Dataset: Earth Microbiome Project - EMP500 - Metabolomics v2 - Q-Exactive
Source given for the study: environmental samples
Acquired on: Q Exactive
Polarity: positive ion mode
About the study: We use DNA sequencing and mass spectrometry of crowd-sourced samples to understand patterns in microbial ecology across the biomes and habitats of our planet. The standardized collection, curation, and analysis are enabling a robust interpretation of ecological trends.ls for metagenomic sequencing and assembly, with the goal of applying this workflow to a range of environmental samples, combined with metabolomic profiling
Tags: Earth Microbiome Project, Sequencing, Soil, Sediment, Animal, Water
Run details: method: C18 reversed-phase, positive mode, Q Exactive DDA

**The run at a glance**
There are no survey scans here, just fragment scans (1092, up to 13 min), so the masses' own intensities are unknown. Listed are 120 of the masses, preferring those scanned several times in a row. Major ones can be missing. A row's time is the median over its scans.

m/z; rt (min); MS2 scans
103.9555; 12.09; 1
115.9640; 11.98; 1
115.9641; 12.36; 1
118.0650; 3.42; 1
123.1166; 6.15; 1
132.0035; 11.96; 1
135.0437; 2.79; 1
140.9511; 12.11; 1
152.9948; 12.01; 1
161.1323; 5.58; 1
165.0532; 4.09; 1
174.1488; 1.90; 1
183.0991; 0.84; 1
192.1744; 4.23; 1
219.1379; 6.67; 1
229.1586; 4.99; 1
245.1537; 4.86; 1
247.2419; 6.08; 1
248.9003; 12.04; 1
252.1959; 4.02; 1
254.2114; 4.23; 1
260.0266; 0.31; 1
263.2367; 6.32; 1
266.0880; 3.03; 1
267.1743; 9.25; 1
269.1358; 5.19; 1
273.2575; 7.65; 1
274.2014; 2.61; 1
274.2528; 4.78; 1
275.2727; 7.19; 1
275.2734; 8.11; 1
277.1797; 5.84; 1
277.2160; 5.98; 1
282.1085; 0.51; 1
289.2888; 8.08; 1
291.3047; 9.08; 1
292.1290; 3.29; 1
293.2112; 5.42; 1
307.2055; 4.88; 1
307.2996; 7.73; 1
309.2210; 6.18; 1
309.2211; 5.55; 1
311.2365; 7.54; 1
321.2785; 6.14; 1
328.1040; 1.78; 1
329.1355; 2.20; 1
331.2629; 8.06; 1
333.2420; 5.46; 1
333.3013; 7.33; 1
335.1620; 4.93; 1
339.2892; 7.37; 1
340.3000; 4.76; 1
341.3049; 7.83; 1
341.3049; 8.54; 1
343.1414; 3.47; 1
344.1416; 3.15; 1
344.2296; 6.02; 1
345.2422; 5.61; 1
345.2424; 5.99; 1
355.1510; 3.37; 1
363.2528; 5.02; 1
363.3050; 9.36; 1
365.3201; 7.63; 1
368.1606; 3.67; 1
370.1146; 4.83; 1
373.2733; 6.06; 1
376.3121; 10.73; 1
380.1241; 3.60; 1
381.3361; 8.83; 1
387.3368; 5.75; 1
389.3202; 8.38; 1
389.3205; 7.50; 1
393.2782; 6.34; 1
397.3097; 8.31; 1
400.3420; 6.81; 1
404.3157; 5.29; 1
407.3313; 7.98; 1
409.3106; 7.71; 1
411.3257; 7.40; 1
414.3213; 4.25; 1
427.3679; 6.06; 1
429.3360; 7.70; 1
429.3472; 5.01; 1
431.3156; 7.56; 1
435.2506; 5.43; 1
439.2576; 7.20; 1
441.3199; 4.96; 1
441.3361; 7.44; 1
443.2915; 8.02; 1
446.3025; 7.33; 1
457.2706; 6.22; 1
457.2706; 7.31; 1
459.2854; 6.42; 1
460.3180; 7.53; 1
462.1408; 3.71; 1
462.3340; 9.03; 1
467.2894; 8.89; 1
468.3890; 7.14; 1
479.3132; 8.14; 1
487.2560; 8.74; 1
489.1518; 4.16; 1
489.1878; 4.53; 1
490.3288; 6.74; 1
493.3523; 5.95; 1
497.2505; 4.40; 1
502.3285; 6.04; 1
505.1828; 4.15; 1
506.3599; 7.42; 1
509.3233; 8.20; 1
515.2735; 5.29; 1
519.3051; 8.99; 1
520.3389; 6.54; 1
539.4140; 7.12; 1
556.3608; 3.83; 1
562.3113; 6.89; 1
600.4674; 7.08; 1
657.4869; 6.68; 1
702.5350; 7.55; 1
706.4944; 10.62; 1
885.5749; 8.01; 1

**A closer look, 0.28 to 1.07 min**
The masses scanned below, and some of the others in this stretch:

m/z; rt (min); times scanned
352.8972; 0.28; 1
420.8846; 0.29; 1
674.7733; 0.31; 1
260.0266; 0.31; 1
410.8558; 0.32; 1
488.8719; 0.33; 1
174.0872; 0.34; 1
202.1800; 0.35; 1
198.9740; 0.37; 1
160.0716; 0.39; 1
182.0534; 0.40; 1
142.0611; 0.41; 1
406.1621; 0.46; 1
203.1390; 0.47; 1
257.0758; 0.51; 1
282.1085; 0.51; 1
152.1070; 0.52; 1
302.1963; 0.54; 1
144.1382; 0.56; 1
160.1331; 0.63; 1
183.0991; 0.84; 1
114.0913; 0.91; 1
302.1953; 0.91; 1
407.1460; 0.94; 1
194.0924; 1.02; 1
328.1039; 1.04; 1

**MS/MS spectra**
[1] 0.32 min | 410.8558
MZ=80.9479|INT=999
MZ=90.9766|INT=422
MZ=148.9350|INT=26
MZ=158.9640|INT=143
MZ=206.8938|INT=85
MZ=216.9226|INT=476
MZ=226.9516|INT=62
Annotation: Reads as inorganic or metal-containing ion.

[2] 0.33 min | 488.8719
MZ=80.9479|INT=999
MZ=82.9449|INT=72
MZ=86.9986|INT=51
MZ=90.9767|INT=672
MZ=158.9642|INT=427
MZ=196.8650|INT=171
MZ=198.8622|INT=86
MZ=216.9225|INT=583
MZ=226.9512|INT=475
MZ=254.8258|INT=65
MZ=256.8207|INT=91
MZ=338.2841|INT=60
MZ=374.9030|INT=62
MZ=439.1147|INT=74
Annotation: Reads as inorganic or metal-containing ion.

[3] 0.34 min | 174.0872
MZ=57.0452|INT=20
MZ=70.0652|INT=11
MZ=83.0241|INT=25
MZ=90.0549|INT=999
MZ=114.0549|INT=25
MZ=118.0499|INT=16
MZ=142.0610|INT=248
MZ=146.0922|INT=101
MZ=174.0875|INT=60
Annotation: C6H12N3O3+; most likely C6H11N3O3 as [M+H]+. No structure assigned. Likely class: Carboxylic acids and derivatives.
Annotated peaks:
  90.0549 C3H8NO2+ loss of C3H4N2O
  142.0610 C5H8N3O2+ loss of CH4O
  146.0922 C5H12N3O2+ loss of CO
  174.0875 C6H12N3O3+ (precursor)

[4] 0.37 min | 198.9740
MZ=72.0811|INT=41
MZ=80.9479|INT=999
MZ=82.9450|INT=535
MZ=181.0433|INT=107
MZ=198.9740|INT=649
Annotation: Reads as inorganic or metal-containing ion.

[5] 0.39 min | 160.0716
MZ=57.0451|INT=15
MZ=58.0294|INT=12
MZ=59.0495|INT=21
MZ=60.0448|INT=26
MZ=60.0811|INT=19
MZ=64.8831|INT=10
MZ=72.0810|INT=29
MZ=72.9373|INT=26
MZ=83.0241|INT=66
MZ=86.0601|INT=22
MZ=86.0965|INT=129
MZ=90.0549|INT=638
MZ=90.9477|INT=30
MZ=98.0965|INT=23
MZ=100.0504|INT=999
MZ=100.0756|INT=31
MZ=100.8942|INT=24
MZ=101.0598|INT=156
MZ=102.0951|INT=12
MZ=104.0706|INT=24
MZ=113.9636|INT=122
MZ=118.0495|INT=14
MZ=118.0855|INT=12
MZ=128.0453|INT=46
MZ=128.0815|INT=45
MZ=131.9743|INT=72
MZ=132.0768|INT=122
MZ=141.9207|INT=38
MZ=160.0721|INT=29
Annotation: C5H10N3O3+; most likely C5H9N3O3 as [M+H]+. No structure assigned.
Annotated peaks:
  83.0241 C3H3N2O+ loss of C2H7NO2
  90.0549 C3H8NO2+ loss of C2H2N2O
  100.0504 C3H6N3O+ loss of C2H4O2
  128.0453 C4H6N3O2+ loss of CH4O
  132.0768 C4H10N3O2+ loss of CO
  160.0721 C5H10N3O3+ (precursor)

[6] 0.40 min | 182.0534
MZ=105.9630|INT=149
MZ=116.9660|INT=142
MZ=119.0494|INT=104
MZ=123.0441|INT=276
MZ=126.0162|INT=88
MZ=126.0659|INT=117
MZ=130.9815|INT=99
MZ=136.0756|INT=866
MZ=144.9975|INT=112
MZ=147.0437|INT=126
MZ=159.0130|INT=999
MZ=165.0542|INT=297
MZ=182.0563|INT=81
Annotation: Comes out with scan 5, and together they fit one molecule, C5H9N3O3, as [M+H]+ there and [M+Na]+ here. The ion is then C5H9N3NaO3+.

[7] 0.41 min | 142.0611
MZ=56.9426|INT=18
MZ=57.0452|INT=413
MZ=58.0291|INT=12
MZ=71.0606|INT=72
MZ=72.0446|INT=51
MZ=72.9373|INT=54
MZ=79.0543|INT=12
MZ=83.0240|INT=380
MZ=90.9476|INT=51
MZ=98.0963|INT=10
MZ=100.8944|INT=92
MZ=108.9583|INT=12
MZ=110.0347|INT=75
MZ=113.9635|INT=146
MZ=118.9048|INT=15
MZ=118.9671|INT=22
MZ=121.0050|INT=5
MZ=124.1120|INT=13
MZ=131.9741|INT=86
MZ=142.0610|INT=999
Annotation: C5H8N3O2+; most likely C5H7N3O2 as [M+H]+. No structure assigned.
Annotated peaks:
  57.0452 C2H5N2+ loss of C3H3NO2
  71.0606 C3H7N2+ loss of C2HNO2
  72.0446 C3H6NO+ loss of C2H2N2O
  83.0240 C3H3N2O+ loss of C2H5NO
  110.0347 C4H4N3O+ loss of CH4O
  142.0610 C5H8N3O2+ (precursor)

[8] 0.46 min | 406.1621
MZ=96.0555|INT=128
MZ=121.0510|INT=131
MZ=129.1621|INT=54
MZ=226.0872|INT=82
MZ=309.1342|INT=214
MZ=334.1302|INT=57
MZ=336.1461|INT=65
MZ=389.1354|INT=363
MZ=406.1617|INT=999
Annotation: Candidate ion formulas, none certain: C20H20N7O3+, score 0.18. Precursor loses NH3 to 389.1354. Fragments with one fitting formula: 121.0510 C5H5N4+, 96.0555 C4H6N3+.

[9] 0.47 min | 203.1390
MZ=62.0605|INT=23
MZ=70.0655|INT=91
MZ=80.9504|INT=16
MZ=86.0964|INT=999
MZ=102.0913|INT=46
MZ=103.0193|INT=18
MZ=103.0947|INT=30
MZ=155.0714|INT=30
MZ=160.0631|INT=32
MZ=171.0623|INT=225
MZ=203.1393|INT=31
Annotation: C9H19N2O3+; most likely C9H18N2O3 as [M+H]+. No structure assigned. Likely class: Carboxylic acids and derivatives.
Annotated peaks:
  70.0655 C4H8N+
  86.0964 C5H12N+
  102.0913 C5H12NO+
  203.1393 C9H19N2O3+ (precursor)

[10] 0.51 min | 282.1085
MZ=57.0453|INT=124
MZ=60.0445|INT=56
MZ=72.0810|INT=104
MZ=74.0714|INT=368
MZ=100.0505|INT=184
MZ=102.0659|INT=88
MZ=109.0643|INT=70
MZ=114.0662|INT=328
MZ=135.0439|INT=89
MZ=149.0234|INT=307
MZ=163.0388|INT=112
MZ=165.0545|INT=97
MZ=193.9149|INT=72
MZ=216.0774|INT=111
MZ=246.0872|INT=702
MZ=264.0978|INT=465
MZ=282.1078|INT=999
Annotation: C12H16N3O5+; most likely C12H15N3O5 as [M+H]+. No structure assigned.
Annotated peaks:
  57.0453 C2H5N2+
  60.0445 C2H6NO+
  72.0810 C4H10N+
  100.0505 C3H6N3O+
  102.0659 C3H8N3O+
  109.0643 C7H9O+
  114.0662 C4H8N3O+
  135.0439 C8H7O2+
  149.0234 C8H5O3+
  163.0388 C9H7O3+
  165.0545 C9H9O3+
  216.0774 C11H10N3O2+
  246.0872 C12H12N3O3+ loss of 2 H2O
  264.0978 C12H14N3O4+ loss of H2O
  282.1078 C12H16N3O5+ (precursor)

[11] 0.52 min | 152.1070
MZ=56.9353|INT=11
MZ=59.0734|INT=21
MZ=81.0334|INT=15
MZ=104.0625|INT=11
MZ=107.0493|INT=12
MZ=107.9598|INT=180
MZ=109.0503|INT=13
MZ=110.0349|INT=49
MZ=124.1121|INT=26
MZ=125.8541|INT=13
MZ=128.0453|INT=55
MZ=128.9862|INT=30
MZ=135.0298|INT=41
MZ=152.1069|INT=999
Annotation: Composition C9H14NO+; not identified further. A better scan would help confirm this.

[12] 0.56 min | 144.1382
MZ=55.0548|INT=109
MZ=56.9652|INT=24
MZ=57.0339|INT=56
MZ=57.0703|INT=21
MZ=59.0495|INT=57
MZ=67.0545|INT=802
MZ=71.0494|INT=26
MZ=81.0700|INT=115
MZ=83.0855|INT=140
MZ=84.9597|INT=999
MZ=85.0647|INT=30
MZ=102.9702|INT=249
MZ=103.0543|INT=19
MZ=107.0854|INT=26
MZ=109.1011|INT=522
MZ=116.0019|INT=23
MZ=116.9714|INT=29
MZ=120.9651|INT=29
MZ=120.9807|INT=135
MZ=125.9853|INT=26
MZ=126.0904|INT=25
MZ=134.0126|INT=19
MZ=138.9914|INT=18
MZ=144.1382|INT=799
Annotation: Composition C8H18NO+; not identified further.
Annotated peaks:
  55.0548 C4H7+ loss of C4H11NO
  57.0339 C3H5O+ loss of C5H13N
  59.0495 C3H7O+ loss of C5H11N
  67.0545 C5H7+
  81.0700 C6H9+
  83.0855 C6H11+ loss of C2H7NO
  109.1011 C8H13+ loss of H2O + NH3
  144.1382 C8H18NO+ (precursor)

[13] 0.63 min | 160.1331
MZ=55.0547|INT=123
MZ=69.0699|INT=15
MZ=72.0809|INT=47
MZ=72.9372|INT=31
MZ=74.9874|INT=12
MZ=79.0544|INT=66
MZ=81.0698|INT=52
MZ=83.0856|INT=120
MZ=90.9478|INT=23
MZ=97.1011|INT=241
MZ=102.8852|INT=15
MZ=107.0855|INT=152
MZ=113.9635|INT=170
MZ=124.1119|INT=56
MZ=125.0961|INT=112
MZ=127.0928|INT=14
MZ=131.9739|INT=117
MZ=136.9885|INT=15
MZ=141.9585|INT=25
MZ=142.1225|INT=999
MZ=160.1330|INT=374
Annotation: Level 2: 8-aminooctanoic acid | C8H17NO2 | [M+H]+ | NCCCCCCCC(=O)O. Compound class: Lipids and lipid-like molecules / Fatty Acyls.
Annotated peaks:
  55.0547 C4H7+
  69.0699 C5H9+ loss of C3H9NO2
  79.0544 C6H7+
  81.0698 C6H9+
  83.0856 C6H11+ loss of C2H7NO2
  97.1011 C7H13+ loss of CH5NO2
  107.0855 C8H11+ loss of 2 H2O + NH3
  124.1119 C8H14N+ loss of 2 H2O
  125.0961 C8H13O+ loss of H2O + NH3
  142.1225 C8H16NO+ loss of H2O
  160.1330 C8H18NO2+ (precursor)

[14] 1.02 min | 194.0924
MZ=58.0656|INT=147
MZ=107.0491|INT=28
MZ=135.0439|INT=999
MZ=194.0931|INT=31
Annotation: Ion formula probably C9H12N3O2+.
Annotated peaks:
  58.0656 C3H8N+
  135.0439 C8H7O2+ loss of CH5N3
  194.0931 C9H12N3O2+ (precursor)

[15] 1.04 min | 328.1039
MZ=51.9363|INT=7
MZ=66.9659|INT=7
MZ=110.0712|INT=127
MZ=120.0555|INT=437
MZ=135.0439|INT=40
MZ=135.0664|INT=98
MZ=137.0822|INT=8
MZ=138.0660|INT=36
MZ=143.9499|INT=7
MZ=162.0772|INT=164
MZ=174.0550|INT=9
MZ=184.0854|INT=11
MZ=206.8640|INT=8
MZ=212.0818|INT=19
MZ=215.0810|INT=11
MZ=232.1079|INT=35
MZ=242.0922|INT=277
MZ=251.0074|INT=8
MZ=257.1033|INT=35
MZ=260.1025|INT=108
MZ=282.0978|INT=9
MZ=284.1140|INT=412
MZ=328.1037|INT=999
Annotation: C15H14N5O4+; most likely C15H13N5O4 as [M+H]+. No structure assigned.
Annotated peaks:
  110.0712 C5H8N3+
  120.0555 C6H6N3+
  135.0439 C8H7O2+
  135.0664 C6H7N4+
  138.0660 C6H8N3O+
  162.0772 C7H8N5+
  212.0818 C12H10N3O+
  232.1079 C12H14N3O2+ loss of C3N2O2
  242.0922 C13H12N3O2+ loss of C2H2N2O2
  257.1033 C13H13N4O2+ loss of C2HNO2
  260.1025 C13H14N3O3+ loss of C2N2O
  284.1140 C14H14N5O2+ loss of CO2
  328.1037 C15H14N5O4+ (precursor)

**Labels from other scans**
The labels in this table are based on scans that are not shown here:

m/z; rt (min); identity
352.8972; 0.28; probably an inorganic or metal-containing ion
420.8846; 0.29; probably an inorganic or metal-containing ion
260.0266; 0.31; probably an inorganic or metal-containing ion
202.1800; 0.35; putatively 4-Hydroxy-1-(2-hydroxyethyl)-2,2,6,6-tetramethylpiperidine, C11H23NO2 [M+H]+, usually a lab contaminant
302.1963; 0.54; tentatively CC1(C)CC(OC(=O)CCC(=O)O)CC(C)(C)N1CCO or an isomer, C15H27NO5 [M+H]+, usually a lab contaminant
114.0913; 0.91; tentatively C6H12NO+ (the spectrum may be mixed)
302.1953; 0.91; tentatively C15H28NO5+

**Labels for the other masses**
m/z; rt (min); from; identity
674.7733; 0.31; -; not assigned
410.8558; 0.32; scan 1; probably an inorganic or metal-containing ion
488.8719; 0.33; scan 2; probably an inorganic or metal-containing ion
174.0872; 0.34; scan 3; probably C6H11N3O3 [M+H]+
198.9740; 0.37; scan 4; probably an inorganic or metal-containing ion
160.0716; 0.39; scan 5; probably C5H9N3O3 [M+H]+
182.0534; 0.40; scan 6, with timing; probably [M+Na]+ of the molecule that gives 160.0716 (C5H9N3O3)
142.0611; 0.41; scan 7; probably C5H7N3O2 [M+H]+
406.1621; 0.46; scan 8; not assigned
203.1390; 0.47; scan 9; probably C9H18N2O3 [M+H]+
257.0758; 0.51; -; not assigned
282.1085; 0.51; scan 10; probably C12H15N3O5 [M+H]+
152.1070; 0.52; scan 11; probably C9H14NO+
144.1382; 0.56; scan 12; C8H18NO+
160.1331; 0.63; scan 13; putatively 8-aminooctanoic acid, C8H17NO2 [M+H]+
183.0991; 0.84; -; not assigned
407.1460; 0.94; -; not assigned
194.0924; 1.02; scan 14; tentatively C9H12N3O2+
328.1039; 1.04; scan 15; probably C15H13N5O4 [M+H]+

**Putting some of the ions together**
- At 0.39 min, 2 masses probably come from one molecule, C5H9N3O3: 160.0716 [M+H]+ and 182.0534 [M+Na]+.